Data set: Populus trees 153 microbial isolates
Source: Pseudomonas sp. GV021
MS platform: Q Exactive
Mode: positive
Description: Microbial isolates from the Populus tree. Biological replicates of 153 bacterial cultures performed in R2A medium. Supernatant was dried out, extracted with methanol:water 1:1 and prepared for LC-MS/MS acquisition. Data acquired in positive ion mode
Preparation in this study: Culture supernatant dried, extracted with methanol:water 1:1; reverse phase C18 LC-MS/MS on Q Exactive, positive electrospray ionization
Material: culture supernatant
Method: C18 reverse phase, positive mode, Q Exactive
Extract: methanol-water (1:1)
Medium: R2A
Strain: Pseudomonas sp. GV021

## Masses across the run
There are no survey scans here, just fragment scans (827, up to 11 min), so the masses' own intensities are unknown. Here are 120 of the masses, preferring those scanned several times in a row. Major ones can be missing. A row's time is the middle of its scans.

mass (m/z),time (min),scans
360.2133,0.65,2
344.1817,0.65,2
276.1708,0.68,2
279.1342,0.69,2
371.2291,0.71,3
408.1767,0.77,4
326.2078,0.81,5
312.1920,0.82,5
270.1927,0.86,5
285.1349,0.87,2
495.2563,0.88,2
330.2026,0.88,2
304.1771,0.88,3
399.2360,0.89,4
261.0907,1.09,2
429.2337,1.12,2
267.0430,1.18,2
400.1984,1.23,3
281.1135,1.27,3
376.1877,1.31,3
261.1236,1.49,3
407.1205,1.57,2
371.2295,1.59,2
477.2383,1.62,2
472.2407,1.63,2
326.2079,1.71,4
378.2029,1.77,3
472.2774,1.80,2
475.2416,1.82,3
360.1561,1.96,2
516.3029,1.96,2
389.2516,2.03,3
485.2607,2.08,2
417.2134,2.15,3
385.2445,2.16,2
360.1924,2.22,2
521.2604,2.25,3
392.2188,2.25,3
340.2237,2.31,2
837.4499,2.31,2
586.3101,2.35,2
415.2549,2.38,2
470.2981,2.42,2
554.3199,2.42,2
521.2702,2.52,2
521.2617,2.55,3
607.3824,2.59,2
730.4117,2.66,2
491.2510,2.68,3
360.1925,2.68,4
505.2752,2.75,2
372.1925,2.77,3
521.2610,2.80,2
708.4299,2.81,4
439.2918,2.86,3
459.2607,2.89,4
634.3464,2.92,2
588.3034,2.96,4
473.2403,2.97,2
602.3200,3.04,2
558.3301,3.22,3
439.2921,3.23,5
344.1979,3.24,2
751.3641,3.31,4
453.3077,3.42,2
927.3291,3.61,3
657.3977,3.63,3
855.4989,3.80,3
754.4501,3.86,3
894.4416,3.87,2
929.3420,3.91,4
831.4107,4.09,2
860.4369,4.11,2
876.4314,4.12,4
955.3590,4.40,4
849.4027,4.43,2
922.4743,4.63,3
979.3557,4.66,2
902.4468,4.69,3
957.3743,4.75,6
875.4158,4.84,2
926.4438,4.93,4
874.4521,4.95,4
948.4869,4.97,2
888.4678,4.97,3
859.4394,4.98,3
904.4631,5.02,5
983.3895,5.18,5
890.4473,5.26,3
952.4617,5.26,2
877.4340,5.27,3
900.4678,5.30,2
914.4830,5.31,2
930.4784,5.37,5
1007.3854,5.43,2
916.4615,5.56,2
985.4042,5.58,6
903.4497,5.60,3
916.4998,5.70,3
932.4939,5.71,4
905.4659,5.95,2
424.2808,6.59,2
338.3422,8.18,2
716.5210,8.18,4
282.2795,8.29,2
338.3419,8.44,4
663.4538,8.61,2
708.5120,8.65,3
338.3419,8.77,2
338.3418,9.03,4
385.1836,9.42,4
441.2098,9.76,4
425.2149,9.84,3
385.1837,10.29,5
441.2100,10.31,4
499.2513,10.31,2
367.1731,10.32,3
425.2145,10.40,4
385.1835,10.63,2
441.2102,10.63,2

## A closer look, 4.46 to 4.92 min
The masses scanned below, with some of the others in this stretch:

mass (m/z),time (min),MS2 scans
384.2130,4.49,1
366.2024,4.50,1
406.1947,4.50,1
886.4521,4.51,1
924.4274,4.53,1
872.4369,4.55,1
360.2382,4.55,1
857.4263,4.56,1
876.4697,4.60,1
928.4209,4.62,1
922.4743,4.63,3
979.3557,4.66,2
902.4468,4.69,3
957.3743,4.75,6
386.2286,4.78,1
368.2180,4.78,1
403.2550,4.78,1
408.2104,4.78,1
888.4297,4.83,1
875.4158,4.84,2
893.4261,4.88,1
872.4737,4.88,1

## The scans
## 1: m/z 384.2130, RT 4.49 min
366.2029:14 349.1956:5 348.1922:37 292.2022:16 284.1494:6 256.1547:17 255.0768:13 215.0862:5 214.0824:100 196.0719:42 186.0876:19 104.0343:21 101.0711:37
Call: Composition C18H30N3O6+; not identified further.
Peaks:
  m/z 101.0711 C4H9N2O+
  m/z 104.0343 C3H6NO3+
  m/z 186.0876 C7H12N3O3+
  m/z 196.0719 C8H10N3O3+
  m/z 214.0824 C8H12N3O4+
  m/z 256.1547 C13H22NO4+
  m/z 284.1494 C14H22NO5+
  m/z 292.2022 C16H26N3O2+ loss of C2H4O4
  m/z 348.1922 C18H26N3O4+ loss of 2 H2O
  m/z 366.2029 C18H28N3O5+ loss of H2O

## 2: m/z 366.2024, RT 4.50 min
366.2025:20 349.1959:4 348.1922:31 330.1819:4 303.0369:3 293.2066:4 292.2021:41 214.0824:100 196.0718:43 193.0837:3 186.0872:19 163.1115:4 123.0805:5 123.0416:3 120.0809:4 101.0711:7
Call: Tentative composition C18H28N3O5+. This ion alone may not settle the call.
Peaks:
  m/z 101.0711 C4H9N2O+
  m/z 123.0805 C8H11O+
  m/z 186.0872 C7H12N3O3+
  m/z 196.0718 C8H10N3O3+
  m/z 214.0824 C8H12N3O4+
  m/z 292.2021 C16H26N3O2+ loss of C2H2O3
  m/z 348.1922 C18H26N3O4+ loss of H2O
  m/z 366.2025 precursor

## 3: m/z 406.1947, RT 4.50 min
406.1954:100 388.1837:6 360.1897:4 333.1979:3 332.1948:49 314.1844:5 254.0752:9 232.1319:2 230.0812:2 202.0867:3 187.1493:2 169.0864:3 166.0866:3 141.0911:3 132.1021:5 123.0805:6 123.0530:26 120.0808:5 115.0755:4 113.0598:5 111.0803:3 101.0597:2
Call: Tentative composition C18H29N3NaO6+. This ion alone may not settle the call.
Peaks:
  m/z 101.0597 C5H9O2+
  m/z 111.0803 C7H11O+
  m/z 113.0598 C6H9O2+
  m/z 115.0755 C6H11O2+
  m/z 120.0808 C8H10N+
  m/z 123.0530 C4H8N2NaO+
  m/z 123.0805 C8H11O+
  m/z 132.1021 C6H14NO2+
  m/z 141.0911 C8H13O2+
  m/z 166.0866 C9H12NO2+
  m/z 169.0864 C9H13O3+
  m/z 187.1493 C14H19+
  m/z 202.0867 C12H12NO2+
  m/z 232.1319 C12H19NNaO2+
  m/z 254.0752 C8H13N3NaO5+
  m/z 314.1844 C16H25N3NaO2+ loss of C2H4O4
  m/z 332.1948 C16H27N3NaO3+ loss of C2H2O3
  m/z 360.1897 C17H27N3NaO4+ loss of CH2O2
  m/z 388.1837 C18H27N3NaO5+ loss of H2O
  m/z 406.1954 precursor

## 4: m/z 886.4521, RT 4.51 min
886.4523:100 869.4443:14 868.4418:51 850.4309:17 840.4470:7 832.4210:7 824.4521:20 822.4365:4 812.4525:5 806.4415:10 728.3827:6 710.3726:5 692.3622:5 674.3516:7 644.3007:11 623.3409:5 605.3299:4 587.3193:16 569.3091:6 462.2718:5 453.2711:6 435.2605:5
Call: Neutral losses: H2O to 868.4418, 2 H2O to 850.4309, CH2O2 to 840.4470, 3 H2O to 832.4210. No confident formula. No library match.

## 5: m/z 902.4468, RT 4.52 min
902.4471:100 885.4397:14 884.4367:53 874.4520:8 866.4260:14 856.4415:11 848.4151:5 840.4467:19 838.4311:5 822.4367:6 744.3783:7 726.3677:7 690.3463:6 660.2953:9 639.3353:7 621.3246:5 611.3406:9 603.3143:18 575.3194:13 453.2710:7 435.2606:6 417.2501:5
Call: Neutral losses: H2O to 884.4367, CO to 874.4520, 2 H2O to 866.4260, CH2O2 to 856.4415. No confident formula. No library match.

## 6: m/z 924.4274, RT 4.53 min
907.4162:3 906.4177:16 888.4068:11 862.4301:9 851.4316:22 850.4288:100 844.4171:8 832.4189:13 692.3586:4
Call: Neutral losses: H2O to 906.4177, 2 H2O to 888.4068, C2H2O3 to 850.4288. No confident formula. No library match.

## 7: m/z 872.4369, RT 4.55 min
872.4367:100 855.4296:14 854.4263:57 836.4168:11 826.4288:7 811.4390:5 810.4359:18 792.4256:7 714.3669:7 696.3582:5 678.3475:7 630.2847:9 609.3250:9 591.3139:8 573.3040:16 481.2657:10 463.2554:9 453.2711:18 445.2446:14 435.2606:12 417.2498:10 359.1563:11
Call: Neutral losses: H2O to 854.4263, 2 H2O to 836.4168. No confident formula. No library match.

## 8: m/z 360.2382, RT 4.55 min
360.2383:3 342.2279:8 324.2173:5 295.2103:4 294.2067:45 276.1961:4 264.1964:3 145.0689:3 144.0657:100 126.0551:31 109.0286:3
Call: Composition C18H34NO6+; not identified further.
Peaks:
  m/z 126.0551 C6H8NO2+
  m/z 144.0657 C6H10NO3+
  m/z 276.1961 C17H26NO2+
  m/z 294.2067 C17H28NO3+
  m/z 324.2173 C18H30NO4+ loss of 2 H2O
  m/z 342.2279 C18H32NO5+ loss of H2O
  m/z 360.2383 precursor

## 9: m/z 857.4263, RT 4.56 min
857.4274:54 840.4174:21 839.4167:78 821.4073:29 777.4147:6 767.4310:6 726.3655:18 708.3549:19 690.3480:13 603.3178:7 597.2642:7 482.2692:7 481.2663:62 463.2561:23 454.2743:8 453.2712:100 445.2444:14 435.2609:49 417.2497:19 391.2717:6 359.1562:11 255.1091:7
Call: Neutral losses: H2O to 839.4167, 2 H2O to 821.4073. No confident formula. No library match.

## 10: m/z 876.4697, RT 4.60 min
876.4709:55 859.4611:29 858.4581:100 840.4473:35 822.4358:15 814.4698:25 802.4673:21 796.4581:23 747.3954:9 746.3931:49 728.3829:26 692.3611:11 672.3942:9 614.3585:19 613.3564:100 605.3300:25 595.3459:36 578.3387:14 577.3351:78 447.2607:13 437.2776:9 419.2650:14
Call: Neutral losses: H2O to 858.4581, 2 H2O to 840.4473, C2H2O3 to 802.4673. No confident formula. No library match.

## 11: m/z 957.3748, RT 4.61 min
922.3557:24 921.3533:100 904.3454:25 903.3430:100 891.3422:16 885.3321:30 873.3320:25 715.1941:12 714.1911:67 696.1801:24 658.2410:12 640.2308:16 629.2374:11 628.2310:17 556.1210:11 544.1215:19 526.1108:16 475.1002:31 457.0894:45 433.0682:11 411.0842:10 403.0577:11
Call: Neutral losses: 2 H2O to 921.3533, 3 H2O to 903.3430. No confident formula. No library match.

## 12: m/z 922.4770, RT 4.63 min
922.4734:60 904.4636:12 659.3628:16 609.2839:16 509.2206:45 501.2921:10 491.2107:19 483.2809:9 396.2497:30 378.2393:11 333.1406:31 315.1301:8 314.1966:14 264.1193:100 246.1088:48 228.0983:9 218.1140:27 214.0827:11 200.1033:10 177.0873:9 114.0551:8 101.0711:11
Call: Small ions: 114.0551 C5H8NO2+, 101.0711 C4H9N2O+. No confident formula. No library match.

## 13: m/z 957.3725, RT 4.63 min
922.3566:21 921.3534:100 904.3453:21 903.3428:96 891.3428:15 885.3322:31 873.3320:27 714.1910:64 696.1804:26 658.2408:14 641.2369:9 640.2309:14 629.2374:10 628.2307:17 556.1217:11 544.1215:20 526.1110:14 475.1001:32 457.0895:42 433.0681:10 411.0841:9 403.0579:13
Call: Neutral losses: 2 H2O to 921.3534, 3 H2O to 903.3428. No confident formula. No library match.

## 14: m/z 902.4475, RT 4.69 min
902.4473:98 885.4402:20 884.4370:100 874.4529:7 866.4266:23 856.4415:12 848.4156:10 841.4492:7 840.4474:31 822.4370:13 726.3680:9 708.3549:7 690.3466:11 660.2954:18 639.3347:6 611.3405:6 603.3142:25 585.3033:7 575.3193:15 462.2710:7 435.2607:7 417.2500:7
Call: Neutral losses: H2O to 884.4370, 2 H2O to 866.4266, CH2O2 to 856.4415. No confident formula. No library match.

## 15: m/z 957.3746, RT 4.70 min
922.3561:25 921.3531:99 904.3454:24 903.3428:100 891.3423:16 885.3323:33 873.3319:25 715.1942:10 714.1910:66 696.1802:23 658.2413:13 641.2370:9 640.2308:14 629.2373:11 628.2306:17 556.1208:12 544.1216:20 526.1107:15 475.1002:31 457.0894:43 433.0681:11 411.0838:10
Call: Neutral losses: 2 H2O to 921.3531, 3 H2O to 903.3428. No confident formula. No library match.

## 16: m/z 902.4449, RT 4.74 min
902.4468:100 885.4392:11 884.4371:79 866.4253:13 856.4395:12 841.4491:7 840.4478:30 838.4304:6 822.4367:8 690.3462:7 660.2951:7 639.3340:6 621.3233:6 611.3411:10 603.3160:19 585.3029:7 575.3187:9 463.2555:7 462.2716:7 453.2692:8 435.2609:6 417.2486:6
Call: Neutral losses: H2O to 884.4371, 2 H2O to 866.4253, CH2O2 to 856.4395. No confident formula. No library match.

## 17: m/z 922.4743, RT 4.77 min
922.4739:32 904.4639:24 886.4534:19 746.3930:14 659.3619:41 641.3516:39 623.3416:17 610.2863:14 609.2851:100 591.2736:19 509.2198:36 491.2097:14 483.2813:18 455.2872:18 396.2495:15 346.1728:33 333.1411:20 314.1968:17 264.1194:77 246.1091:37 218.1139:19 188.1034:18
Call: Neutral losses: H2O to 904.4639, 2 H2O to 886.4534. No confident formula. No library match.

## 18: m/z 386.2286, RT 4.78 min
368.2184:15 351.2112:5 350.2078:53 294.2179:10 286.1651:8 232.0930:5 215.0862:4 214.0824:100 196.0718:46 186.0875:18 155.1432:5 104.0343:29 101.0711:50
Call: Likely formula C18H31N3O6 ([M+H]+, ion C18H32N3O6+). Class: Carboxylic acids and derivatives.
Peaks:
  m/z 101.0711 C4H9N2O+
  m/z 104.0343 C3H6NO3+
  m/z 155.1432 C10H19O+
  m/z 186.0875 C7H12N3O3+
  m/z 196.0718 C8H10N3O3+
  m/z 214.0824 C8H12N3O4+
  m/z 232.0930 C8H14N3O5+
  m/z 286.1651 C14H24NO5+
  m/z 294.2179 C16H28N3O2+ loss of C2H4O4
  m/z 350.2078 C18H28N3O4+ loss of 2 H2O
  m/z 368.2184 C18H30N3O5+ loss of H2O
Candidates for C18H31N3O6 [M+H]+, with the chance of each:
  CCCCCCCCCC(=O)NC(C(=O)NC1CCNC1=O)C(O)C(=O)O (in silico): 0.12
  none of these: 0.88

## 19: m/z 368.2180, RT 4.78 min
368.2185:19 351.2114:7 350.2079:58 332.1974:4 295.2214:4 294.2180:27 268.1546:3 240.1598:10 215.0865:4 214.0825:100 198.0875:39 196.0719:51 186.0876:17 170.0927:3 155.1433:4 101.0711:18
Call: Appears at about the same time as scan 18, and the two masses fit one molecule, C18H31N3O6, as [M+H]+ there and [M+H-H2O]+ here. That would make the ion C18H30N3O5+.
Peaks:
  m/z 101.0711 C4H9N2O+
  m/z 155.1433 C10H19O+
  m/z 186.0876 C7H12N3O3+
  m/z 196.0719 C8H10N3O3+
  m/z 198.0875 C8H12N3O3+
  m/z 214.0825 C8H12N3O4+
  m/z 240.1598 C13H22NO3+
  m/z 294.2180 C16H28N3O2+ loss of C2H2O3
  m/z 332.1974 C18H26N3O3+ loss of 2 H2O
  m/z 350.2079 C18H28N3O4+ loss of H2O
  m/z 368.2185 precursor

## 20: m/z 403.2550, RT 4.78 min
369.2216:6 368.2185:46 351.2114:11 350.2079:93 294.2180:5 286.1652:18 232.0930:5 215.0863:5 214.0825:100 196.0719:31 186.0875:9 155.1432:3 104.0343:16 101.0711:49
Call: Appears at about the same time as scan 18, and the two masses fit one molecule, C18H31N3O6, as [M+H]+ there and [M+NH4]+ here. That would make the ion C18H35N4O6+.
Peaks:
  m/z 101.0711 C4H9N2O+
  m/z 104.0343 C3H6NO3+
  m/z 186.0875 C7H12N3O3+
  m/z 196.0719 C8H10N3O3+
  m/z 214.0825 C8H12N3O4+
  m/z 232.0930 C8H14N3O5+
  m/z 286.1652 C14H24NO5+
  m/z 294.2180 C16H28N3O2+
  m/z 350.2079 C18H28N3O4+ loss of 2 H2O + NH3
  m/z 368.2185 C18H30N3O5+ loss of H2O + NH3

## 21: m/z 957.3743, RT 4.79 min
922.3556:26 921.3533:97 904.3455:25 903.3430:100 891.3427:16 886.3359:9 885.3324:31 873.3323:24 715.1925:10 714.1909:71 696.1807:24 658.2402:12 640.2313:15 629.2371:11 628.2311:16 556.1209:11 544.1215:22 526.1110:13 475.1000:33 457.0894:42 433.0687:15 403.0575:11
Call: Neutral losses: 2 H2O to 921.3533, 3 H2O to 903.3430. No confident formula. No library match.

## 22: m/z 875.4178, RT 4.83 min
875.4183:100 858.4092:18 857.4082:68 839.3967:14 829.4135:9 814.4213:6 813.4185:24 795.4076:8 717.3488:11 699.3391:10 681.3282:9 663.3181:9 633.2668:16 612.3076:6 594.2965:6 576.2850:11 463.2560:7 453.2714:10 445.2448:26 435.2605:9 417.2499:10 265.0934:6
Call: Neutral losses: H2O to 857.4082, 2 H2O to 839.3967, CH2O2 to 829.4135. No confident formula. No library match.

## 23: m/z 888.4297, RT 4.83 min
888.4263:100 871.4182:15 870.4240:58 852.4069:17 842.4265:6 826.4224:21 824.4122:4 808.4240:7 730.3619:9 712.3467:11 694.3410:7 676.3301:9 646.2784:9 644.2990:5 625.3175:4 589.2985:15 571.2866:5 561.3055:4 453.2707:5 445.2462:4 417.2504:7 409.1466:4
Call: Neutral losses: 2 H2O to 852.4069, CH2O2 to 842.4265. No confident formula. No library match.

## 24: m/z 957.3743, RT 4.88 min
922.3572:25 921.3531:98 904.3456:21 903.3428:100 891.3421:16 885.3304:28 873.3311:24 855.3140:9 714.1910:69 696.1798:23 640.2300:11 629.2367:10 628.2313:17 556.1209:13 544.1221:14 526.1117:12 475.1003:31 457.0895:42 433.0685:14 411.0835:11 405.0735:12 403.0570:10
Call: Neutral losses: 2 H2O to 921.3531, 3 H2O to 903.3428. No confident formula. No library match.

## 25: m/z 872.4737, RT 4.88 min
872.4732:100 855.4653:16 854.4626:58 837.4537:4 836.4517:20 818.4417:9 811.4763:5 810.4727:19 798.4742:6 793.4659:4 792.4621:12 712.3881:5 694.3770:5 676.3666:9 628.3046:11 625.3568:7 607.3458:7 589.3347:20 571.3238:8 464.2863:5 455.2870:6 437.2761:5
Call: Neutral losses: H2O to 854.4626, 2 H2O to 836.4517, 3 H2O to 818.4417, C2H2O3 to 798.4742. No confident formula. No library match.

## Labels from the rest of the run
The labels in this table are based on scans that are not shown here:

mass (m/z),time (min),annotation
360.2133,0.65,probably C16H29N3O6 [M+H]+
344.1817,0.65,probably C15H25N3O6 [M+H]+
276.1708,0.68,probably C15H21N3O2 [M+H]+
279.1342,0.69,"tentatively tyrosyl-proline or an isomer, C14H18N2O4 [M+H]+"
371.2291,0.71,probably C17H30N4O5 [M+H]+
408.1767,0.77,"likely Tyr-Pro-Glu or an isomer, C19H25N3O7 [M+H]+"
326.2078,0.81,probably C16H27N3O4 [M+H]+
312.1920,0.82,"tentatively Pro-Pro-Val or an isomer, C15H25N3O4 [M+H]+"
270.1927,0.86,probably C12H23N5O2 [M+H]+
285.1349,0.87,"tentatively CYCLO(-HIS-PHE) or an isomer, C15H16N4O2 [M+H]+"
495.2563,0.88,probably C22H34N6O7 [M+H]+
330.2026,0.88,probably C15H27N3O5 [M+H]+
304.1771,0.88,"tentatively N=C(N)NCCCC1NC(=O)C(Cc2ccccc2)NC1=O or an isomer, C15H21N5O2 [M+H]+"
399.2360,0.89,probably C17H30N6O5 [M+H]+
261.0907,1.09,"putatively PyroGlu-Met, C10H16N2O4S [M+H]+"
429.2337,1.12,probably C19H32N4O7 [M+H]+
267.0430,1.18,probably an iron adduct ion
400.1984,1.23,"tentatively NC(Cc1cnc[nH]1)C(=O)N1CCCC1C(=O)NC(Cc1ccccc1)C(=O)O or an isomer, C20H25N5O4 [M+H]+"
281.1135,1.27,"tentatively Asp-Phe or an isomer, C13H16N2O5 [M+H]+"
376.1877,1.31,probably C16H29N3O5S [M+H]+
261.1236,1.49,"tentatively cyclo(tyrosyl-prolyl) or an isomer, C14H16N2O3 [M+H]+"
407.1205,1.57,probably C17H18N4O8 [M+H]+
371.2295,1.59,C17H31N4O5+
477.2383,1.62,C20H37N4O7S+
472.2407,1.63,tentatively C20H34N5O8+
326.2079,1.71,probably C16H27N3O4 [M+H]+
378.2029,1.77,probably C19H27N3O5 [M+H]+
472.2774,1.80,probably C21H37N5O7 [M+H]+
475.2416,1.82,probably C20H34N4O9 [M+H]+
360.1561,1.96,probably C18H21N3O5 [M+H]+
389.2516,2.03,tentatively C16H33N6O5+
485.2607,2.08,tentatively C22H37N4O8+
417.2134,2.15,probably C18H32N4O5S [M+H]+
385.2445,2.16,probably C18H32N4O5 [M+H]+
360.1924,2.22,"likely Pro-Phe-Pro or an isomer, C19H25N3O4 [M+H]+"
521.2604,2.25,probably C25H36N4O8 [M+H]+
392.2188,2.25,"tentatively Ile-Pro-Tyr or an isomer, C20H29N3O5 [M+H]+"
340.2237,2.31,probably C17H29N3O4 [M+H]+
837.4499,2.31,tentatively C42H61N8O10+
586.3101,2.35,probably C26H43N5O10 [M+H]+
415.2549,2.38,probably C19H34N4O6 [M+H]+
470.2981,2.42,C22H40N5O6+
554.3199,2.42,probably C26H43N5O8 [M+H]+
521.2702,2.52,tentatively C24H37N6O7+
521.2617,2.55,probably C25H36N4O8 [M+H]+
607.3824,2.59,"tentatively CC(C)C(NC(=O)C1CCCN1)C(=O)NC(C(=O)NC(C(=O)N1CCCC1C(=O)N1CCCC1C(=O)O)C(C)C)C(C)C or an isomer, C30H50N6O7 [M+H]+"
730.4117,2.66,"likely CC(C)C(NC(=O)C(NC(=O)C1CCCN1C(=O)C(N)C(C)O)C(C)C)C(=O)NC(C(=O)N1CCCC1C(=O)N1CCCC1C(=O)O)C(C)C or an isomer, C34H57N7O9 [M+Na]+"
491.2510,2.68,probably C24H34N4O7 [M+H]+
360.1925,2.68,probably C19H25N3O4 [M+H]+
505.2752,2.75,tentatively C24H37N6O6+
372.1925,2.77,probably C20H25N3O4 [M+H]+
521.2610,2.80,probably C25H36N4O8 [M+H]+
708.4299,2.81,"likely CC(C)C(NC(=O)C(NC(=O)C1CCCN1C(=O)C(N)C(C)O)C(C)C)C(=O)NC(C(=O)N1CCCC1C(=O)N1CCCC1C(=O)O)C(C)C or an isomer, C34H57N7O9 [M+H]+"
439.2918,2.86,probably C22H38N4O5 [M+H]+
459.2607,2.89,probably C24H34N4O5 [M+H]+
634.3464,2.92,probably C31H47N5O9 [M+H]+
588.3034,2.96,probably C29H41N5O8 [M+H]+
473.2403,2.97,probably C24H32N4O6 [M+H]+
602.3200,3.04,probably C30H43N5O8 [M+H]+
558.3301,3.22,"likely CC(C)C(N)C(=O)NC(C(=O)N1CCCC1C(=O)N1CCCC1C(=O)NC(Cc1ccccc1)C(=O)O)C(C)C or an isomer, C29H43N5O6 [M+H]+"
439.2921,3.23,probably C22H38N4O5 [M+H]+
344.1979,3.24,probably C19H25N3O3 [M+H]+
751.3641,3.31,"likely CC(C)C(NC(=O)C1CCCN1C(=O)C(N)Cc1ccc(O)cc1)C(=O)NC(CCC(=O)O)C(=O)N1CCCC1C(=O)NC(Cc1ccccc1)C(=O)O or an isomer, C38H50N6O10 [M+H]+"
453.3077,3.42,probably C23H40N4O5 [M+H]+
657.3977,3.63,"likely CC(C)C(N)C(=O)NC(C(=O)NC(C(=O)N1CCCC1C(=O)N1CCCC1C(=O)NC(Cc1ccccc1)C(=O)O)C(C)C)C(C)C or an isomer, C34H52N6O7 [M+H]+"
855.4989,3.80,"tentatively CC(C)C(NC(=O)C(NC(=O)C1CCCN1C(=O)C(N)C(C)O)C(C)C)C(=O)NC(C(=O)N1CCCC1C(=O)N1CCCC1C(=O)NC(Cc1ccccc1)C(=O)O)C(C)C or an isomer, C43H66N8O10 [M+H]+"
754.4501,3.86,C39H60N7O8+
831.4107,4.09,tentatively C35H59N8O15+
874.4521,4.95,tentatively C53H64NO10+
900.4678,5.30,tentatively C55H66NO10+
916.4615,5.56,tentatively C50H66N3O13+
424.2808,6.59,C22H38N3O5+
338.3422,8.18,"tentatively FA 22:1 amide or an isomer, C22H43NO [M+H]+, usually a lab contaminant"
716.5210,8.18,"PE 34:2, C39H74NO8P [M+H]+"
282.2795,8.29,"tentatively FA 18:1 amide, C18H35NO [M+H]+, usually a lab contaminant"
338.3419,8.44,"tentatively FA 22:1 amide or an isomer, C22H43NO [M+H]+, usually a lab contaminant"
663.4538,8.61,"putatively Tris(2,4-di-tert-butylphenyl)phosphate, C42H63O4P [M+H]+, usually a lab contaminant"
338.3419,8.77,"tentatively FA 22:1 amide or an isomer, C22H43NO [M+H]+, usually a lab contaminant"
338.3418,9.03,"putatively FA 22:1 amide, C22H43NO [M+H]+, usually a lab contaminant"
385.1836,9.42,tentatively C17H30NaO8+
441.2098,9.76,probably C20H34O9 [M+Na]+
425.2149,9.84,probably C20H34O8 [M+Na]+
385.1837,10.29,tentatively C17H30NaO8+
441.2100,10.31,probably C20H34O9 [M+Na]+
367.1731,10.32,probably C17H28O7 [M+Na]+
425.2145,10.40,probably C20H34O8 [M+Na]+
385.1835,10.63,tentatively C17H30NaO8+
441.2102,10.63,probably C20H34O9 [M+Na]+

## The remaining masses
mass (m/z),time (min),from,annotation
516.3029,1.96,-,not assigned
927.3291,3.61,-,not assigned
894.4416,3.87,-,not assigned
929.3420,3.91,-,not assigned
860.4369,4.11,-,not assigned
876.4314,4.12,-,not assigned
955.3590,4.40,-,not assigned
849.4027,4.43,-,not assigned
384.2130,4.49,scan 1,C18H30N3O6+
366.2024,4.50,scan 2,tentatively C18H28N3O5+
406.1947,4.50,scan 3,tentatively C18H29N3NaO6+
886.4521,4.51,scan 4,not assigned
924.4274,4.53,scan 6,not assigned
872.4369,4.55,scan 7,not assigned
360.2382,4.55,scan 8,C18H34NO6+
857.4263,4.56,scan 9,not assigned
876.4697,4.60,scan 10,not assigned
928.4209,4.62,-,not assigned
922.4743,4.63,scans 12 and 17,not assigned
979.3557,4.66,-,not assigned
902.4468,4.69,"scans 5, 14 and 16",not assigned
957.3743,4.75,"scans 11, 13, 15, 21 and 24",not assigned
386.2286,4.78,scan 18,probably C18H31N3O6 [M+H]+
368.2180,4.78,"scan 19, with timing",probably [M+H-H2O]+ of the molecule that gives 386.2286 (C18H31N3O6)
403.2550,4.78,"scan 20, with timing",probably [M+NH4]+ of the molecule that gives 386.2286 (C18H31N3O6)
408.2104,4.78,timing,probably [M+Na]+ of the molecule that gives 386.2286 (C18H31N3O6)
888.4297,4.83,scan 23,not assigned
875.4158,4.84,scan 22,not assigned
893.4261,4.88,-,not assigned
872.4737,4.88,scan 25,not assigned
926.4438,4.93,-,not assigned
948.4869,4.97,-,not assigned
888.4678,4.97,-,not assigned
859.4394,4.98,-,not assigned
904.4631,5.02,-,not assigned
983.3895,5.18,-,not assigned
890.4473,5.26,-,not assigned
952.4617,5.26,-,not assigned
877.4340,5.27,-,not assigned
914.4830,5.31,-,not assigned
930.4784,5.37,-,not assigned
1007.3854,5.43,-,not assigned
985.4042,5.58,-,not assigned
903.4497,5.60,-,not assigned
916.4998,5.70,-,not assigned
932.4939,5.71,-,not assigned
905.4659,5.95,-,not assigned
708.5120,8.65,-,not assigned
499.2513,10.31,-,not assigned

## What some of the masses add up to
- At 4.78 min, 4 masses probably come from one molecule, C18H31N3O6: 386.2286 [M+H]+, 408.2104 [M+Na]+, 403.2550 [M+NH4]+ and 368.2180 [M+H-H2O]+.